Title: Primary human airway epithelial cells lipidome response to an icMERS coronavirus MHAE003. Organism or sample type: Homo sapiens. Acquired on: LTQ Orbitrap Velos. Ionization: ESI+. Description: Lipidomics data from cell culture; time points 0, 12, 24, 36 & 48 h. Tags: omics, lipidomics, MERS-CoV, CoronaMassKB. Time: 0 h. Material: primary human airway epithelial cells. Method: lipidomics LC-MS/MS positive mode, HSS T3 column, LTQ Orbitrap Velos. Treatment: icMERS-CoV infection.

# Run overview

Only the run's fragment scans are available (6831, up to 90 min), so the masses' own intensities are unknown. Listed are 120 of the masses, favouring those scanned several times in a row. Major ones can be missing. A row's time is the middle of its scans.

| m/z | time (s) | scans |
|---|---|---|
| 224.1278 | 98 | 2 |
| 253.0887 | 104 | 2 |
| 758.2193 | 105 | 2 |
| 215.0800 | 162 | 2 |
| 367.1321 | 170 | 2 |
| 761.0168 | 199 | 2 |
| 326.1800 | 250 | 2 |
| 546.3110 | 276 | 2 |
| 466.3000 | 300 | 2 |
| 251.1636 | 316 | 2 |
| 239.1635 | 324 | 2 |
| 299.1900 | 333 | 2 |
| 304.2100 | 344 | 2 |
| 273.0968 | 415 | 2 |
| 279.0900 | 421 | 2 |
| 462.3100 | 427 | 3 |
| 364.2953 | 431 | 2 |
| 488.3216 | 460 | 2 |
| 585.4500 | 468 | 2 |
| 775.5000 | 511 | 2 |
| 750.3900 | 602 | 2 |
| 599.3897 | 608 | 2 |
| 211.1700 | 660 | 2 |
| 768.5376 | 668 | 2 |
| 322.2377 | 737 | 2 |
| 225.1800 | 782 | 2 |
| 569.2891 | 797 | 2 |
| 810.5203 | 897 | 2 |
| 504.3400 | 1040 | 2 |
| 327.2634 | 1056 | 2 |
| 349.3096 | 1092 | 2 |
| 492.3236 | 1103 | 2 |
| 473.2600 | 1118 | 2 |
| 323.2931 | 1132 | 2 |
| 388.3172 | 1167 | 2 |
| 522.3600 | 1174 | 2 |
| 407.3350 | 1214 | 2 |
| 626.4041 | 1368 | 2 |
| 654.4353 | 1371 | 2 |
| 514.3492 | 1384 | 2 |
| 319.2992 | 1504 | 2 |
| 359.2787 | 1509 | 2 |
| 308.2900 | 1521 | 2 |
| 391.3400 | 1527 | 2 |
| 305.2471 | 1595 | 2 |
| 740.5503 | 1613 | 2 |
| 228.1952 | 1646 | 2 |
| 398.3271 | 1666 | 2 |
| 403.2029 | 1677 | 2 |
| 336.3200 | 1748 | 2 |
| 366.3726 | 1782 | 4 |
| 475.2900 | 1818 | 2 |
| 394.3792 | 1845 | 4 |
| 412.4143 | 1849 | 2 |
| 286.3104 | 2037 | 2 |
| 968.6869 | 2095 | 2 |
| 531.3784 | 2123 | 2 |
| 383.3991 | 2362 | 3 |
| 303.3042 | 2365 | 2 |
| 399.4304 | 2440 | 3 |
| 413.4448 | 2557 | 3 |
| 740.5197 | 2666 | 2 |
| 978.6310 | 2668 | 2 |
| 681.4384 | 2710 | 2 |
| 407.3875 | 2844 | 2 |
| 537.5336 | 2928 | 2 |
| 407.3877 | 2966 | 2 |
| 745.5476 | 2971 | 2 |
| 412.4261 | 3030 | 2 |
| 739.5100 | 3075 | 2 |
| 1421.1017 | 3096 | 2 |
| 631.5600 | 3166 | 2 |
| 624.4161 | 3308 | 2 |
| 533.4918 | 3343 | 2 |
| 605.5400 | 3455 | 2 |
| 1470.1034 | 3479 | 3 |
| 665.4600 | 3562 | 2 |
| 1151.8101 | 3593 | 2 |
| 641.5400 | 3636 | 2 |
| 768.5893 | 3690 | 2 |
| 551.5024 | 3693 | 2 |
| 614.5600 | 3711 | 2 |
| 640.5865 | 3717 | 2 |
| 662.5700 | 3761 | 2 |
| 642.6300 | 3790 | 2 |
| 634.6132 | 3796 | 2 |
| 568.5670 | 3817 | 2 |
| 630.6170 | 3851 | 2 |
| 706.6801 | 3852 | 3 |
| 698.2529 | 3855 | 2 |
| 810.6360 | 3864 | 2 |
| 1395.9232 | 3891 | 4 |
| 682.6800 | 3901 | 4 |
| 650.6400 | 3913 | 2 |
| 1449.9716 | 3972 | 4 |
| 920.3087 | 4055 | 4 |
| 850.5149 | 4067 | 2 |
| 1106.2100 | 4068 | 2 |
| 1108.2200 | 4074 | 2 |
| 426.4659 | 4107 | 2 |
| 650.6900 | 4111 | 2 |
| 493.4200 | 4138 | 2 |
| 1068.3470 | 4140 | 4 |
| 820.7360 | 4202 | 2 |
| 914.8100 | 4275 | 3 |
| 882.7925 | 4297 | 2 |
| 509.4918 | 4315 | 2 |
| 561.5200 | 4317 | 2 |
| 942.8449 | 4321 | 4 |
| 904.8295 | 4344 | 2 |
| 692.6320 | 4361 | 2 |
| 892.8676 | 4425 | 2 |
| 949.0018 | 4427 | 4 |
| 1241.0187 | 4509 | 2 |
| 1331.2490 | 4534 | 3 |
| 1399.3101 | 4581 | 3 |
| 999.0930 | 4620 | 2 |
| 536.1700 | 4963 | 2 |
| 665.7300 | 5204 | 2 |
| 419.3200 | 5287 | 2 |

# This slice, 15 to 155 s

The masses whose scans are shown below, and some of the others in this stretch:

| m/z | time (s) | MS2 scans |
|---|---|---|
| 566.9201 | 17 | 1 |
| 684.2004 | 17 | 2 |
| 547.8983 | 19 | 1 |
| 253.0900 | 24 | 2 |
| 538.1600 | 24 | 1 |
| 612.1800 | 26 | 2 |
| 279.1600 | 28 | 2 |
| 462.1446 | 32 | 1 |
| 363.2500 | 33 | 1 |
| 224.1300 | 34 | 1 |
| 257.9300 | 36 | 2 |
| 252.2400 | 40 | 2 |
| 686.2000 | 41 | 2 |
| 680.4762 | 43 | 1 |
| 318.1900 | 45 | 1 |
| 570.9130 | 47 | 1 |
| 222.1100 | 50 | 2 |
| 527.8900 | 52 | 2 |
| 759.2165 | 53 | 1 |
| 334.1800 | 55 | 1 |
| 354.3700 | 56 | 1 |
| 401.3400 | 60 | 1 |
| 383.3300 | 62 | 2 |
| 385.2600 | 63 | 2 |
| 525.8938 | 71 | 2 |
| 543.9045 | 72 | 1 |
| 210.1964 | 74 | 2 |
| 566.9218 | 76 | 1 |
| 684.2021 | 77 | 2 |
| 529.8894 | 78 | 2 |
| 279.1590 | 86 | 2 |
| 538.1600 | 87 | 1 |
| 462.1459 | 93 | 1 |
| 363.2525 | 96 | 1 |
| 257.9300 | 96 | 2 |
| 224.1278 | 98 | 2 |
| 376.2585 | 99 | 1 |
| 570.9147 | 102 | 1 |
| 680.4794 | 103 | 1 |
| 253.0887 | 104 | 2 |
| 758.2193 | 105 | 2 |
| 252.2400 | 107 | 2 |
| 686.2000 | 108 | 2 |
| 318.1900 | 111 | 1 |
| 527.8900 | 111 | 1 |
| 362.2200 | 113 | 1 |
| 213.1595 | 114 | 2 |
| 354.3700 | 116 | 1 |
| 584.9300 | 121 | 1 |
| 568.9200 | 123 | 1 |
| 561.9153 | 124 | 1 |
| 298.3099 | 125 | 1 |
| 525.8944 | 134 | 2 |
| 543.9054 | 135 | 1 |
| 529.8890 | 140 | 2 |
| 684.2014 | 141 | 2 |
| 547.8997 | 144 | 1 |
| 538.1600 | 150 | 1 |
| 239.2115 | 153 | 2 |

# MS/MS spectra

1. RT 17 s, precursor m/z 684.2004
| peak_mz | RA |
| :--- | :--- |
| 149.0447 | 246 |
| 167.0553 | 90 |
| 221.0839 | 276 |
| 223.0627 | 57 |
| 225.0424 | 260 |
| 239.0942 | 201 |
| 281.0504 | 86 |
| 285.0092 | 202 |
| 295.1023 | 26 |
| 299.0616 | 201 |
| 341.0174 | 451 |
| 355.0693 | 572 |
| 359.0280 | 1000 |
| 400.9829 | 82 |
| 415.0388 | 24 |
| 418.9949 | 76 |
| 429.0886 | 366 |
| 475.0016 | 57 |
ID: Reads as siloxane background ion. Confidence 0.95.

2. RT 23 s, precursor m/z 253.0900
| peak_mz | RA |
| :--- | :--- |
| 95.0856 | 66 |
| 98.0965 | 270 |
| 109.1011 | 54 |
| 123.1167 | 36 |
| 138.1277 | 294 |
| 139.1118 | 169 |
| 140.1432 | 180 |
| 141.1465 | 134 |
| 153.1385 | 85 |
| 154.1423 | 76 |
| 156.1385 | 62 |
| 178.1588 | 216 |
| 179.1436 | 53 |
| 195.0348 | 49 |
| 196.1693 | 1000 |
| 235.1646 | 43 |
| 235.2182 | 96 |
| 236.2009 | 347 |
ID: Small ions: 139.1118 C9H15O+, 109.1011 C8H13+, 95.0856 C7H11+.

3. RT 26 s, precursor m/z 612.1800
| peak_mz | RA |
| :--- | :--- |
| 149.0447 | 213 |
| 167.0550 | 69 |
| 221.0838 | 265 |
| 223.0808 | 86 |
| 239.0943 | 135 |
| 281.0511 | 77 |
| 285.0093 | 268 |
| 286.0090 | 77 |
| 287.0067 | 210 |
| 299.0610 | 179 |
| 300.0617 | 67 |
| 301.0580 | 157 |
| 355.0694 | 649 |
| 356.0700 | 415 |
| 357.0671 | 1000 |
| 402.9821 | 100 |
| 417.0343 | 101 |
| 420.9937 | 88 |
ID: Reads as siloxane background ion. This scan alone may not settle the call. Confidence 0.80.

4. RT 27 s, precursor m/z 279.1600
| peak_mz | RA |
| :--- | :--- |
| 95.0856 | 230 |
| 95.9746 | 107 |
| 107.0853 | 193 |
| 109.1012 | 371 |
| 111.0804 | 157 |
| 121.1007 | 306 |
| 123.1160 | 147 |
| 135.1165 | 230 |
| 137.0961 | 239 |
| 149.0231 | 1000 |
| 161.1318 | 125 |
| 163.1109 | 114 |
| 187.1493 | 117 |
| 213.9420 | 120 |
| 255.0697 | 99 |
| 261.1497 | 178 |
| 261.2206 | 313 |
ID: Likely formula C16H22O4 ([M+H]+, ion C16H23O4+). Confidence 0.93. Likely class: Benzene and substituted derivatives.
Peaks: 95.0856 C7H11+; 107.0853 C8H11+; 109.1012 C8H13+; 111.0804 C7H11O+; 121.1007 C9H13+; 123.1160 C9H15+; 135.1165 C10H15+; 137.0961 C9H13O+; 149.0231 C8H5O3+; 161.1318 C12H17+; 163.1109 C11H15O+; 261.1497 C16H21O3+
Chance of each structure for C16H22O4 [M+H]+: Dibutyl phthalate, CCCCOC(=O)c1ccccc1C(=O)OCCCC (20%); Diisobutyl phthalate, CC(C)COC(=O)c1ccccc1C(=O)OCC(C)C (11%); MEHP, CCCCC(CC)COC(=O)c1ccccc1C(=O)O (6%); Octyl hydrogen phthalate, CCCCCCCCOC(=O)c1ccccc1C(=O)O (4%); other (59%)

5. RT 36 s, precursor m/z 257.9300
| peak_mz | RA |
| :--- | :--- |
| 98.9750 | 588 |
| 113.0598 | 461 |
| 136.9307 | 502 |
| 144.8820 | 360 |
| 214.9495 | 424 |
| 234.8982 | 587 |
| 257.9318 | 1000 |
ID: Reads as inorganic or metal-containing ion. Confidence 0.65.

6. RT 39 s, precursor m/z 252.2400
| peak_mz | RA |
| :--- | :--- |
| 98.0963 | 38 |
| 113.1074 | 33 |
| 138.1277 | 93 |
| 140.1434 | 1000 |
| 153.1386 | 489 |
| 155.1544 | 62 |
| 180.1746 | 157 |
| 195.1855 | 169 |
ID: Likely formula C15H29N3 ([M+H]+, ion C15H30N3+). Confidence 0.76.
Peaks: 138.1277 C9H16N+; 140.1434 C9H18N+; 153.1386 C9H17N2+; 155.1544 C9H19N2+; 180.1746 C12H22N+; 195.1855 C12H23N2+

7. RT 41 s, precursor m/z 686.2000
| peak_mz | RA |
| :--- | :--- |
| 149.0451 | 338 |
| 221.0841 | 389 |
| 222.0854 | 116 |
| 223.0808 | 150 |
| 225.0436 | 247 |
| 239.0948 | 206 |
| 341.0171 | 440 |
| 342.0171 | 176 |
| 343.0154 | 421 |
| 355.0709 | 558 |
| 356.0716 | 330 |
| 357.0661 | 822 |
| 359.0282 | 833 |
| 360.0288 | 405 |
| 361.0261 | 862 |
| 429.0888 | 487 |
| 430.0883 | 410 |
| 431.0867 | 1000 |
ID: Reads as siloxane background ion. Confidence 0.95.

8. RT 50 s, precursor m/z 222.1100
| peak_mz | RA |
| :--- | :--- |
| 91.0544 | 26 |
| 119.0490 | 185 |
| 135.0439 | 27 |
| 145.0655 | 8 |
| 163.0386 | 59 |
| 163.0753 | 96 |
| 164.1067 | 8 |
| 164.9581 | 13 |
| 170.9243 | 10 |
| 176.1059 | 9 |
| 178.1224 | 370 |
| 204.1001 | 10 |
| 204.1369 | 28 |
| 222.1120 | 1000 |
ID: Likely formula C12H15NO3 ([M+H]+, ion C12H16NO3+). Confidence 0.87.
Peaks: 91.0544 C7H7+; 119.0490 C8H7O+; 135.0439 C8H7O2+; 163.0386 C9H7O3+; 163.0753 C10H11O2+; 178.1224 C11H16NO+; 222.1120 C12H16NO3+ (precursor)

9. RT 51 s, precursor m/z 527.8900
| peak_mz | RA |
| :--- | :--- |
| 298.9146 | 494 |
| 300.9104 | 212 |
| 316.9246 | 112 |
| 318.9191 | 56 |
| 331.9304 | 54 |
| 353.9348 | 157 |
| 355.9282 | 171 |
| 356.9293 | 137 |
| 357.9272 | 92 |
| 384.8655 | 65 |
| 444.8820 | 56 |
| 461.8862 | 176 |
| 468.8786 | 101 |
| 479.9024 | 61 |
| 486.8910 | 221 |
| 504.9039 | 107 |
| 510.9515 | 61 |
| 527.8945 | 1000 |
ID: Reads as inorganic or metal-containing ion. Confidence 0.80.

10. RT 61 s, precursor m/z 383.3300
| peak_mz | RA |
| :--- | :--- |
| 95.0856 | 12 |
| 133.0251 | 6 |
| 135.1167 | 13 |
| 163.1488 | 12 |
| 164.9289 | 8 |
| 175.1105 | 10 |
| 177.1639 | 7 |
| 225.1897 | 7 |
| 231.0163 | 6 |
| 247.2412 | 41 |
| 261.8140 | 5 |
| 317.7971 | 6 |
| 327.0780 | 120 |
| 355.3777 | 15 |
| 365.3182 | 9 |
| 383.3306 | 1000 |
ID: Small ions: 163.1488 C12H19+, 135.1167 C10H15+, 95.0856 C7H11+.

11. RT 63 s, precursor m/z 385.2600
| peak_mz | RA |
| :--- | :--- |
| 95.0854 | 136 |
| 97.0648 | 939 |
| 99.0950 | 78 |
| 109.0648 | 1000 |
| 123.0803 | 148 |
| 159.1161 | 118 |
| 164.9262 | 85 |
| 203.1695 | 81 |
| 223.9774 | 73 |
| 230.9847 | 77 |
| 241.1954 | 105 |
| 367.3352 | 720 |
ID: Small ions: 159.1161 C12H15+, 123.0803 C8H11O+, 109.0648 C7H9O+, 97.0648 C6H9O+, 95.0854 C7H11+.

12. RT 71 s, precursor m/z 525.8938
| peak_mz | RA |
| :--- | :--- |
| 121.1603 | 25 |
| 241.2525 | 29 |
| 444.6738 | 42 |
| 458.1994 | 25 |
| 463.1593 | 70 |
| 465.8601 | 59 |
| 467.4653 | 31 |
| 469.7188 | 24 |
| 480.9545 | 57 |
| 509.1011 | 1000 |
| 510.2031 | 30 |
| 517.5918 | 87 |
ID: Reads as inorganic or metal-containing ion. This scan alone may not settle the call. Confidence 0.78.

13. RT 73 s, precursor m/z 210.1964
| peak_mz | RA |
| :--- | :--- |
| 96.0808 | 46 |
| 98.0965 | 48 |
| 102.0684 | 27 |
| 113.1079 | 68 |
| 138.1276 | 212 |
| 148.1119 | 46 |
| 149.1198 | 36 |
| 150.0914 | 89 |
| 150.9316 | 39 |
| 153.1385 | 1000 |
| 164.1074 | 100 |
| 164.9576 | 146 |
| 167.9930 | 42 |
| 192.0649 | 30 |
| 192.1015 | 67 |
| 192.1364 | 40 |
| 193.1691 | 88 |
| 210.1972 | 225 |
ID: Likely formula C12H23N3 ([M+H]+, ion C12H24N3+). Confidence 0.83.
Peaks: 96.0808 C6H10N+; 98.0965 C6H12N+; 113.1079 C6H13N2+; 138.1276 C9H16N+; 153.1385 C9H17N2+; 193.1691 C12H21N2+; 210.1972 C12H24N3+ (precursor)

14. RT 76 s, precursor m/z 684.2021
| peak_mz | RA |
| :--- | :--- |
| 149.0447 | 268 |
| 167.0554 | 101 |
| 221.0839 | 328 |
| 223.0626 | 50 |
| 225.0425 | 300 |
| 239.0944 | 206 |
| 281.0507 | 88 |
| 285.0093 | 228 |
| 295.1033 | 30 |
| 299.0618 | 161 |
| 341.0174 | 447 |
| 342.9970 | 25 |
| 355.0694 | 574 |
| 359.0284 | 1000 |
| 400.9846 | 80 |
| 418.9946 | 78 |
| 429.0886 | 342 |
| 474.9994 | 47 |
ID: Reads as siloxane background ion. Confidence 0.95.

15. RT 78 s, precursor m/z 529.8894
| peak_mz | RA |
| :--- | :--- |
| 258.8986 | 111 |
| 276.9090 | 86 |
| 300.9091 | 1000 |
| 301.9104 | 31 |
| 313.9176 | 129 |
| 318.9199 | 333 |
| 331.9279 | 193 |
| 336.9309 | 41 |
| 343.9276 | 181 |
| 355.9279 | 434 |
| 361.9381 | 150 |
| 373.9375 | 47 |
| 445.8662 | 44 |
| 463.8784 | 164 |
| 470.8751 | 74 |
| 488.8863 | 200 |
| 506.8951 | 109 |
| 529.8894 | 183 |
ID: Reads as inorganic or metal-containing ion. Confidence 0.80.

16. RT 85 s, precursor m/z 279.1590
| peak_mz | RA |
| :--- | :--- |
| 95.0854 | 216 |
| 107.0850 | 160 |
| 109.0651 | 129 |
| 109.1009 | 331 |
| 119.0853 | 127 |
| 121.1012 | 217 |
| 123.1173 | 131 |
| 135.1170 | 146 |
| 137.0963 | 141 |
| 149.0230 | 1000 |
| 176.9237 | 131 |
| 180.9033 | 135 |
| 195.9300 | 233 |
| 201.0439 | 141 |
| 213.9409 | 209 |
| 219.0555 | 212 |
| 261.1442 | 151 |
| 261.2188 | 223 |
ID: Likely formula C16H22O4 ([M+H]+, ion C16H23O4+). Confidence 0.83. Likely class: Benzene and substituted derivatives.
Peaks: 95.0854 C7H11+; 107.0850 C8H11+; 109.0651 C7H9O+; 109.1009 C8H13+; 119.0853 C9H11+; 121.1012 C9H13+; 123.1173 C9H15+; 135.1170 C10H15+; 137.0963 C9H13O+; 149.0230 C8H5O3+
Chance of each structure for C16H22O4 [M+H]+: Dibutyl phthalate, CCCCOC(=O)c1ccccc1C(=O)OCCCC (8%); Diisobutyl phthalate, CC(C)COC(=O)c1ccccc1C(=O)OCC(C)C (5%); other (87%)

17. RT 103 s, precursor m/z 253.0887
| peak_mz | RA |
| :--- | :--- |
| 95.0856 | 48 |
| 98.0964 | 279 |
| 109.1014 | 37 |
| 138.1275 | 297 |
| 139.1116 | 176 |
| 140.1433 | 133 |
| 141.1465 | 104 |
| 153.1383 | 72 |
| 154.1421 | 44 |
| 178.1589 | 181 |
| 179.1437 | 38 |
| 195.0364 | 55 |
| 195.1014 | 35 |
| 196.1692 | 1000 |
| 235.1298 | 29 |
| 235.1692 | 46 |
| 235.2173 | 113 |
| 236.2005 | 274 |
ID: Small ions: 139.1116 C9H15O+.

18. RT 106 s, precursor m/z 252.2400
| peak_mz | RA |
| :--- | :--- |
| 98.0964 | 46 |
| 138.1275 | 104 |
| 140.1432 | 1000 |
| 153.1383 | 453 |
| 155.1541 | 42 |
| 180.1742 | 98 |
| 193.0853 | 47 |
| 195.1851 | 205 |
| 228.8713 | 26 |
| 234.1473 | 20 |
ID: Likely formula C15H29N3 ([M+H]+, ion C15H30N3+). Confidence 0.76.
Peaks: 98.0964 C6H12N+; 138.1275 C9H16N+; 140.1432 C9H18N+; 153.1383 C9H17N2+; 155.1541 C9H19N2+; 180.1742 C12H22N+; 195.1851 C12H23N2+

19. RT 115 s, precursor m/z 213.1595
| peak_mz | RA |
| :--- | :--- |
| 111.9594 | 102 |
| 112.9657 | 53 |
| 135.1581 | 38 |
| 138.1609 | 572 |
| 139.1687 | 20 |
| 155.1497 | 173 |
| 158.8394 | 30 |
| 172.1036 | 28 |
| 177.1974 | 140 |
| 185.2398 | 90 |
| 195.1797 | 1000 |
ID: The ion is C11H21N2O2+. This scan alone may not settle the call. Much of the strong signal is not assigned to this ion.

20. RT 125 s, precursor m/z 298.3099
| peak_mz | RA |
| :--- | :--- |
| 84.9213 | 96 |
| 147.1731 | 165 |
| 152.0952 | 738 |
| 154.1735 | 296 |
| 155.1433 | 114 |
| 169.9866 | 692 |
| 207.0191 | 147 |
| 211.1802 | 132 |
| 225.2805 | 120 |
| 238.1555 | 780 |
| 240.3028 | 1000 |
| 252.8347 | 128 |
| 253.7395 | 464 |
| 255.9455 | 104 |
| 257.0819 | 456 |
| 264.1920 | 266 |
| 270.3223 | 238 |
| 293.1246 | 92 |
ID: The ion is C19H40NO+. Much of the strong signal is not assigned to this ion.

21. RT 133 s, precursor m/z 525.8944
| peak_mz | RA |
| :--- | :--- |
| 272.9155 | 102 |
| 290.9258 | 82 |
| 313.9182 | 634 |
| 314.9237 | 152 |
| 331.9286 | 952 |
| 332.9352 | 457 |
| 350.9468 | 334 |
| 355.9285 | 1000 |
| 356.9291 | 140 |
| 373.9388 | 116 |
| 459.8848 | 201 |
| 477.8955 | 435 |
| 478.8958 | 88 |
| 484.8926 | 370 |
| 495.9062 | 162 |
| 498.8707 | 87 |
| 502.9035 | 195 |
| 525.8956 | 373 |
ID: Reads as inorganic or metal-containing ion. Confidence 0.80.

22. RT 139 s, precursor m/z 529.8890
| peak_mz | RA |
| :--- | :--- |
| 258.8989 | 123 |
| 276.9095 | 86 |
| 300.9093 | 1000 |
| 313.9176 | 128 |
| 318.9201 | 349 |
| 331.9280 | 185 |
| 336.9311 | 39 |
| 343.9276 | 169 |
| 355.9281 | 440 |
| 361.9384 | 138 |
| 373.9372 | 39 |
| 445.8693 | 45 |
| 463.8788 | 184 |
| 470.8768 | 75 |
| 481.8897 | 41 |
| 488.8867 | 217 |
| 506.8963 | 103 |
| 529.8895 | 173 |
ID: Reads as inorganic or metal-containing ion. Confidence 0.80.

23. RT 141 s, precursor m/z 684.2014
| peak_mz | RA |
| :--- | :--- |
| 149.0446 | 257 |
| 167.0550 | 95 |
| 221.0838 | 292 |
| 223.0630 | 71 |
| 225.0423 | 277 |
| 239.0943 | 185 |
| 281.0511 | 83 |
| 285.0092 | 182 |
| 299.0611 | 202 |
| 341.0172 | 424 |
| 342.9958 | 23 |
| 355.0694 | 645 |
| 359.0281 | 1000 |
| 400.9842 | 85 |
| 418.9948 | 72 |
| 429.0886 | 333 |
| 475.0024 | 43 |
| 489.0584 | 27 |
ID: Reads as siloxane background ion. Confidence 0.95.

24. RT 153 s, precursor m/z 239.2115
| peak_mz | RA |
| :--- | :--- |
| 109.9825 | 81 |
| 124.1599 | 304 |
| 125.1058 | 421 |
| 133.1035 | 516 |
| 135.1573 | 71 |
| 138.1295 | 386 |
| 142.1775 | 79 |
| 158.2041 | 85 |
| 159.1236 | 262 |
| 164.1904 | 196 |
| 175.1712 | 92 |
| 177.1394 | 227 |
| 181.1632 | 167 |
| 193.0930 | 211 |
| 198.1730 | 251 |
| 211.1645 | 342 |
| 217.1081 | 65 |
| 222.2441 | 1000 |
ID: The ion is C14H27N2O+. This scan alone may not settle the call. Much of the strong signal is not assigned to this ion.

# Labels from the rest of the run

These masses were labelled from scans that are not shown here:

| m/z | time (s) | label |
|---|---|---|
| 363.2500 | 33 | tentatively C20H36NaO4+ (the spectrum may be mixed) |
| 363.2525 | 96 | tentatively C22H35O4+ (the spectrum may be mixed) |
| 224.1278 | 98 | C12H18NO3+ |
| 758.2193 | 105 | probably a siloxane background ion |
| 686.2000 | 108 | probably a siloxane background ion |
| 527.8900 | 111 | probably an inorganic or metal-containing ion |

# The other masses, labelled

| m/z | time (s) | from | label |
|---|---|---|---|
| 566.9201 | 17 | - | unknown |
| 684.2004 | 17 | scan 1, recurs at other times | probably a siloxane background ion (perhaps background, or a peak's tail) |
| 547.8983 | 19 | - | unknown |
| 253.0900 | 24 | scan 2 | unknown |
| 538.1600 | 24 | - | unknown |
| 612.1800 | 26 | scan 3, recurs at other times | probably a siloxane background ion (perhaps background, or a peak's tail) |
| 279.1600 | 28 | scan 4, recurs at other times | probably C16H22O4 [M+H]+ (perhaps background, or a peak's tail) |
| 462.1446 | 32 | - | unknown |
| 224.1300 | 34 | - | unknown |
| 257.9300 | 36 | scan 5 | probably an inorganic or metal-containing ion |
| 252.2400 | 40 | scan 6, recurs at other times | probably C15H29N3 [M+H]+ (perhaps background, or a peak's tail) |
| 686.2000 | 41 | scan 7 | probably a siloxane background ion |
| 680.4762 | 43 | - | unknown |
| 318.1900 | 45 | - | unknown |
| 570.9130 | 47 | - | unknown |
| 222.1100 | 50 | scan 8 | probably C12H15NO3 [M+H]+ |
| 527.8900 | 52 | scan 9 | probably an inorganic or metal-containing ion |
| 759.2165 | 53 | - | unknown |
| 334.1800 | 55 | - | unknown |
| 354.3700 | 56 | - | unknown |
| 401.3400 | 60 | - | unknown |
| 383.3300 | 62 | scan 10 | unknown |
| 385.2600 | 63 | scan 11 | unknown |
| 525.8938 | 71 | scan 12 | probably an inorganic or metal-containing ion |
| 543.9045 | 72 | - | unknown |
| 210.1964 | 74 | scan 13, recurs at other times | probably C12H23N3 [M+H]+ (perhaps background, or a peak's tail) |
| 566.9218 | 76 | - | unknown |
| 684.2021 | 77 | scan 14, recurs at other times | probably a siloxane background ion (perhaps background, or a peak's tail) |
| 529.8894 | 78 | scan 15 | probably an inorganic or metal-containing ion |
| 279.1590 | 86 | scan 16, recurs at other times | probably C16H22O4 [M+H]+ (perhaps background, or a peak's tail) |
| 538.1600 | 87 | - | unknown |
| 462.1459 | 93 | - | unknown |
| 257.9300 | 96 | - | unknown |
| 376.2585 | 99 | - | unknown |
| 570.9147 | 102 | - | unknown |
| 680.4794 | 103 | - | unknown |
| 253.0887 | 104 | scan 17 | unknown |
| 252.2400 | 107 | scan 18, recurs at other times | probably C15H29N3 [M+H]+ (perhaps background, or a peak's tail) |
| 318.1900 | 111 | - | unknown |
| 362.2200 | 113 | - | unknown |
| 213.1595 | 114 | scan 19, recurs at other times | probably C11H21N2O2+ (the spectrum may be mixed) (perhaps background, or a peak's tail) |
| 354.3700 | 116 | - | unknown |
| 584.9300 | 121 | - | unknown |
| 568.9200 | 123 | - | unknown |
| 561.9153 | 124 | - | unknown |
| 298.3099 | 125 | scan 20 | probably C19H40NO+ (the spectrum may be mixed) |
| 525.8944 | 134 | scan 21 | probably an inorganic or metal-containing ion |
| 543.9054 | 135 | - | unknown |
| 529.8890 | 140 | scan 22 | probably an inorganic or metal-containing ion |
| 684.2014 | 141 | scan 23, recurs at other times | probably a siloxane background ion (perhaps background, or a peak's tail) |
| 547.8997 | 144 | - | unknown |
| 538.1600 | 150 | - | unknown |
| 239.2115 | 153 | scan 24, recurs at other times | probably C14H27N2O+ (the spectrum may be mixed) (perhaps background, or a peak's tail) |